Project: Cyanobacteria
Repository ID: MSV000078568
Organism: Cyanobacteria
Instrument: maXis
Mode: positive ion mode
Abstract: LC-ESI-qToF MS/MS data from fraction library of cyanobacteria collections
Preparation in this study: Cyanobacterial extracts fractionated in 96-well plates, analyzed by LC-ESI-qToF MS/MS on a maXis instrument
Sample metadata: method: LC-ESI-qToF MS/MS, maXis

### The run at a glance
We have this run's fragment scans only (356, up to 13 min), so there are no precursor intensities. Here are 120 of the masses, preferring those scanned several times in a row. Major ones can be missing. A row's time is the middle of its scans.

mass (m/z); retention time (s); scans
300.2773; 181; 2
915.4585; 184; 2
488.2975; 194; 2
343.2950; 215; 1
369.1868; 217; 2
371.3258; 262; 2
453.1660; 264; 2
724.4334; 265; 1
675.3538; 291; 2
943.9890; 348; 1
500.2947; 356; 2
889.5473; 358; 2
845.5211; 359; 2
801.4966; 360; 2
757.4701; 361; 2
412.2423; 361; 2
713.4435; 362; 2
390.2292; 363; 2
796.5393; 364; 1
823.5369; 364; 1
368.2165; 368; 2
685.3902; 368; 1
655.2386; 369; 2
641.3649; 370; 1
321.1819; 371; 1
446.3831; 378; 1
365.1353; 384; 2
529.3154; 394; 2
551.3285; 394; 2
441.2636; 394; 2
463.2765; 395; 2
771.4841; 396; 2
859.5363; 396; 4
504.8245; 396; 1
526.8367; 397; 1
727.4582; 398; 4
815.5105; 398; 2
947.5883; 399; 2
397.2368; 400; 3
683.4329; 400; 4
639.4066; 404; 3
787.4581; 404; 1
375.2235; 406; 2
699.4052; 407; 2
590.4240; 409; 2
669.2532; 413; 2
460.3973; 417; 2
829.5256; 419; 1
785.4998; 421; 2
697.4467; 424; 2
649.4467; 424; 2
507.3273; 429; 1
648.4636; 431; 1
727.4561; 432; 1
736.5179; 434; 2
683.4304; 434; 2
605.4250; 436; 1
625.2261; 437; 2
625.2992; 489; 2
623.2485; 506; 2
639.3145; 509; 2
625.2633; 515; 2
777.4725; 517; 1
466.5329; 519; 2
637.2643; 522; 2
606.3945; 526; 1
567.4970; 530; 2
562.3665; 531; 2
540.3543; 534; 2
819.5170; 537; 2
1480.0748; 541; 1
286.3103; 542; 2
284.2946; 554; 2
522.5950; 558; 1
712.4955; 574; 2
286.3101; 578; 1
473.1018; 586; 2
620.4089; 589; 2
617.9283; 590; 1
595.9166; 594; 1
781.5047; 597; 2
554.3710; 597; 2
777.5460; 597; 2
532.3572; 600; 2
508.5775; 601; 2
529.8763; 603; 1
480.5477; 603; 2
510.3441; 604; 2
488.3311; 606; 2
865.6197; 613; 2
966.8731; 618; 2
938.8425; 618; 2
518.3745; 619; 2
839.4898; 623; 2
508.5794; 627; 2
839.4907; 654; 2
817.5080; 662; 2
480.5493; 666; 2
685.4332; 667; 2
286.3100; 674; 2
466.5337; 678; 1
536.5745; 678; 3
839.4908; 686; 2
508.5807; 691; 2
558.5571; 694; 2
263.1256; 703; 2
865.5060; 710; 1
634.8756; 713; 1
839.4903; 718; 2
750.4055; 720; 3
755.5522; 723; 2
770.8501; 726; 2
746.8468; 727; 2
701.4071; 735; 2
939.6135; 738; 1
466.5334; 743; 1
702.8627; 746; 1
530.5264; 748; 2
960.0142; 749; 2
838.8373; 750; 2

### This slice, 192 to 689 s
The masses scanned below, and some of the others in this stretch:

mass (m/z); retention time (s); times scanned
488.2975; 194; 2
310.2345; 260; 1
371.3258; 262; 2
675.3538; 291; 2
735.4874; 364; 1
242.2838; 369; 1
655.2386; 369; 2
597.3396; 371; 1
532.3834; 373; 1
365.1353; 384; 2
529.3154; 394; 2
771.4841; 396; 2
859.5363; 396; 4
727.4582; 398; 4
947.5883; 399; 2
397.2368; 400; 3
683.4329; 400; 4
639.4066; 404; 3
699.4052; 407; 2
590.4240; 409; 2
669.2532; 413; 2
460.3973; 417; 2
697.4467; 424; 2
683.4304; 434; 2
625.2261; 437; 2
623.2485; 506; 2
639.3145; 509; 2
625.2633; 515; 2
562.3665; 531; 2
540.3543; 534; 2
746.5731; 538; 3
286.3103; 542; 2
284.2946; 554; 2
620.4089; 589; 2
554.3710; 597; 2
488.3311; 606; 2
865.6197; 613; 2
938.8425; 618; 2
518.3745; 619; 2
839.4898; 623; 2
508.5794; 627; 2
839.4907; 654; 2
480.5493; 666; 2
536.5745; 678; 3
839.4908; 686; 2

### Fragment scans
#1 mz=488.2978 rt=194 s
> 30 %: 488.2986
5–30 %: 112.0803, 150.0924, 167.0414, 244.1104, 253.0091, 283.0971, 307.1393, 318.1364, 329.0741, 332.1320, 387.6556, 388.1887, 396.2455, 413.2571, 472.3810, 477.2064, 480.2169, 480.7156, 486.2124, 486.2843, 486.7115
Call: Best ion formula, uncertain: C26H43NNaO6+. A better scan would help confirm this.

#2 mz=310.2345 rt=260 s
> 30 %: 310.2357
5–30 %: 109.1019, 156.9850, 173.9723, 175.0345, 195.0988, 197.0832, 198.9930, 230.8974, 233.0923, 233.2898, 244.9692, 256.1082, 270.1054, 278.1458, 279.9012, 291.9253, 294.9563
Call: The ion is C16H33NNaO3+. Another ion of the same compound would help confirm this.

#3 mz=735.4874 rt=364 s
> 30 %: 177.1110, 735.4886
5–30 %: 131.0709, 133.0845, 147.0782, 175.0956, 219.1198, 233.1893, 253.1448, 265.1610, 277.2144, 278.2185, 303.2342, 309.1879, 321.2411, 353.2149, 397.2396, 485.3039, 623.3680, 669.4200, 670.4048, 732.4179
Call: Best ion formula, uncertain: C38H71O13+. (p = 0.54).
Possible structures for C38H70O13 [M+H]+ (probability):
  CCCCCCCCc1ccc(OCCOCCOCCOCCOCCOCCOCCOCCOCCOCCOCCOCCO)cc1 (0.29)
  CC(C)(C)CC(C)(C)c1ccc(OCCOCCOCCOCCOCCOCCOCCOCCOCCOCCOCCOCCO)cc1 (0.06)
  other (0.65)
Annotated peaks:
  131.0709 = C6H11O3+
  133.0845 = C6H13O3+
  175.0956 = C8H15O4+
  177.1110 = C8H17O4+
  233.1893 = C16H25O+
  253.1448 = C14H21O4+
  265.1610 = C19H21O+
  277.2144 = C18H29O2+
  303.2342 = C20H31O2+
  321.2411 = C20H33O3+
  623.3680 = C30H55O13+
  669.4200 = C36H61O11+
  735.4886 = C38H71O13+ precursor

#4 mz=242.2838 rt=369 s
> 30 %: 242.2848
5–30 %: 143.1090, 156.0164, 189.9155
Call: Best ion formula, uncertain: C16H36N+.

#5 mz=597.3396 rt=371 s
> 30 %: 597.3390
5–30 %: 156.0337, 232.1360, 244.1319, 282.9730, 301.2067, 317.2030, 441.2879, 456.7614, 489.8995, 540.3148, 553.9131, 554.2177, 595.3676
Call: Best ion formula, uncertain: C30H54KO9+. Another ion of the same compound would help confirm this.

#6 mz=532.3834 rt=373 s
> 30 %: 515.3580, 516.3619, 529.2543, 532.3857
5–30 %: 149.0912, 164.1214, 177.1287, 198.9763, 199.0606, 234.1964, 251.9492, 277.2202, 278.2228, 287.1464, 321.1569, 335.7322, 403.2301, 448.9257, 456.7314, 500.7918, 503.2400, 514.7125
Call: Best ion formula, uncertain: C28H54NO8+. A better scan would help confirm this.

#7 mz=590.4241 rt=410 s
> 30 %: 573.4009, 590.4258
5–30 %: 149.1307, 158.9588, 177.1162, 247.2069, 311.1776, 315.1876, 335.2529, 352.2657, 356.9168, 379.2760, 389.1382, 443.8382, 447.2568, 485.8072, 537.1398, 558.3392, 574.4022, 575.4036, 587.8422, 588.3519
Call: Best ion formula, uncertain: C31H60NO9+. (p = 0.64).
Annotated peaks:
  149.1307 = C11H17+
  247.2069 = C17H27O+
  311.1776 = C24H23+
  352.2657 = C17H38NO6+
  447.2568 = C22H39O9+
  573.4009 = C31H57O9+ (loss of NH3)
  590.4258 = C31H60NO9+ precursor

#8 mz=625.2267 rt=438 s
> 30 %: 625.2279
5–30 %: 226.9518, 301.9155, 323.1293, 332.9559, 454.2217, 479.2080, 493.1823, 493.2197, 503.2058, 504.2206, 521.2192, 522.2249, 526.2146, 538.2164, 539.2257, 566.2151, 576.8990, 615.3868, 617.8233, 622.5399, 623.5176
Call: Best ion formula, uncertain: C31H38NaO12+.

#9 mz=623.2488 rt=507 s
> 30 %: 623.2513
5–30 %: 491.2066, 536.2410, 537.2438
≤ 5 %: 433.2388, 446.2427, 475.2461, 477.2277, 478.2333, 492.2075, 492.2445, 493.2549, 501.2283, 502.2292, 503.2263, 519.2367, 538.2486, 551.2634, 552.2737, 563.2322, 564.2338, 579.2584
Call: Best ion formula, uncertain: C35H35N4O7+. (p = 0.54).
Possible structures for C35H34N4O7 [M+H]+ (probability):
  C=CC1=C(C)C2=NC1=CC1=NC(=CC3=NC4=C(C5=NC(=C2)C(C)C5CCC(=O)O)C(O)(C(=O)OC)OC(=O)C4=C3C)C(CC)=C1C (in silico) (0.12)
  other (0.88)
Annotated peaks:
  493.2549 = C31H33N4O2+
  502.2292 = C29H32N3O5+
  551.2634 = C33H35N4O4+ (loss of C2O3)
  563.2322 = C33H31N4O5+ (loss of C2H4O2)
  579.2584 = C34H35N4O5+ (loss of CO2)
  623.2513 = C35H35N4O7+ precursor

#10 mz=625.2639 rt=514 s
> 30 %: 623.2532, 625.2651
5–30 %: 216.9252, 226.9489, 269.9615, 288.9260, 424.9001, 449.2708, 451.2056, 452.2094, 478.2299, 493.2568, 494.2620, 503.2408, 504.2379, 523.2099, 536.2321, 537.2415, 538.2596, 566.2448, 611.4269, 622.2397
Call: Best ion formula, uncertain: C35H37N4O7+. A better scan would help confirm this.

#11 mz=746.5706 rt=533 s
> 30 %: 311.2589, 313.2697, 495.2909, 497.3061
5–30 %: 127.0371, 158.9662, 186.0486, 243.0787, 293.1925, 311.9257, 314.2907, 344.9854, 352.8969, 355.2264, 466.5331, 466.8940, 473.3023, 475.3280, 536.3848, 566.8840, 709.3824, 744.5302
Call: Best ion formula, uncertain: C41H81NO8P+. (p = 0.64).
Annotated peaks:
  127.0371 = C6H7O3+
  311.2589 = C19H35O3+
  466.5331 = C32H68N+
  473.3023 = C25H46O6P+

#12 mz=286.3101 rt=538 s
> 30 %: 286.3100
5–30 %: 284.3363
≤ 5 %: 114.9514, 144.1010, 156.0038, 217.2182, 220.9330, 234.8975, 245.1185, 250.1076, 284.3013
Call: Best ion formula, uncertain: C18H40NO+. A better scan would help confirm this.

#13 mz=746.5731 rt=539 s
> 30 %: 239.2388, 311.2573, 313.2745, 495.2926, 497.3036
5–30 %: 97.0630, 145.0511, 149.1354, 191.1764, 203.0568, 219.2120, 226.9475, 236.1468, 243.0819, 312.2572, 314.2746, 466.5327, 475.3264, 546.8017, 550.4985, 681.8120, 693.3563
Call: Best ion formula, uncertain: C41H81NO8P+. (p = 0.57).
Annotated peaks:
  97.0630 = C6H9O+
  145.0511 = C6H9O4+
  219.2120 = C16H27+
  236.1468 = C10H22NO5+
  239.2388 = C16H31O+
  311.2573 = C19H35O3+
  313.2745 = C19H37O3+
  466.5327 = C32H68N+

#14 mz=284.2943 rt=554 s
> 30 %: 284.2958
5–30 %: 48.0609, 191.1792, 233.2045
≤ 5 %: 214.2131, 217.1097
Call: Best ion formula, uncertain: C18H38NO+.

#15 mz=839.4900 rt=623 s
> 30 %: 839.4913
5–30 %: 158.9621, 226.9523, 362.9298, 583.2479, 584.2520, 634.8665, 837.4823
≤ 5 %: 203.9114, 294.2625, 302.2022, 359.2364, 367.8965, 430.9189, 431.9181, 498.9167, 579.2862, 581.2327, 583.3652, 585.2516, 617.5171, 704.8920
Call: Best ion formula, uncertain: C46H72NaO12+.

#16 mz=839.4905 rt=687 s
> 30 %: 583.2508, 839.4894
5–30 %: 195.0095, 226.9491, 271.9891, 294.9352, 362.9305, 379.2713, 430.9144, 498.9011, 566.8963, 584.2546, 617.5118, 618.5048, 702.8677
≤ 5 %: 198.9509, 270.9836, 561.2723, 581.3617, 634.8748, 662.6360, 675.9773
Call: Best ion formula, uncertain: C46H72NaO12+.

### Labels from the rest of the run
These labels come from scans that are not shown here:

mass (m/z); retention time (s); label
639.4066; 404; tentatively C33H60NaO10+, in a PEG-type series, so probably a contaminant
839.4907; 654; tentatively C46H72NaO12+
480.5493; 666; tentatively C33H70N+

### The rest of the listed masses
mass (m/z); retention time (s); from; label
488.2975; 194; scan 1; tentatively C26H43NNaO6+
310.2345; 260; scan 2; probably C16H33NNaO3+
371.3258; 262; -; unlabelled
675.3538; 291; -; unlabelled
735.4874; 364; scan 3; tentatively C38H71O13+
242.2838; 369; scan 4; tentatively C16H36N+
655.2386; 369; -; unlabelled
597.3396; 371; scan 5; tentatively C30H54KO9+
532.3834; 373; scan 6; tentatively C28H54NO8+
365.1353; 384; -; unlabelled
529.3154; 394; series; probably an ethoxylated polymer, one of a series with steps of C2H4O
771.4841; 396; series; probably an ethoxylated polymer, one of a series with steps of C2H4O
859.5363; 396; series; probably an ethoxylated polymer, one of a series with steps of C2H4O
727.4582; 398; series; probably an ethoxylated polymer, one of a series with steps of C2H4O
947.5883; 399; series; probably an ethoxylated polymer, one of a series with steps of C2H4O
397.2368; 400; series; probably an ethoxylated polymer, one of a series with steps of C2H4O
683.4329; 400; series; probably an ethoxylated polymer, one of a series with steps of C2H4O
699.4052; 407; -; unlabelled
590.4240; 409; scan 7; tentatively C31H60NO9+
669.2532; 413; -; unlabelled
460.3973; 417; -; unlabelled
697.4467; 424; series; probably an ethoxylated polymer, one of a series with steps of C2H4O
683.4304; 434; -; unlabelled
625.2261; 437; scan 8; tentatively C31H38NaO12+
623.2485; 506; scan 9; tentatively C35H35N4O7+
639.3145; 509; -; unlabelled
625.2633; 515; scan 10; tentatively C35H37N4O7+
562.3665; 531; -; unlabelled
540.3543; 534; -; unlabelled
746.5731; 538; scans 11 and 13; tentatively C41H81NO8P+
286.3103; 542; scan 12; tentatively C18H40NO+
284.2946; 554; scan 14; tentatively C18H38NO+
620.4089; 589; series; probably an ethoxylated polymer, one of a series with steps of C2H4O
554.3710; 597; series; probably an ethoxylated polymer, one of a series with steps of C2H4O
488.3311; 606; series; probably an ethoxylated polymer, one of a series with steps of C2H4O
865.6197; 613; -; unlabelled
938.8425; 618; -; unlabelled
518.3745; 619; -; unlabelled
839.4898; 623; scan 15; tentatively C46H72NaO12+
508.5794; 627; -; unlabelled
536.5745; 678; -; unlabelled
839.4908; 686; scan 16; tentatively C46H72NaO12+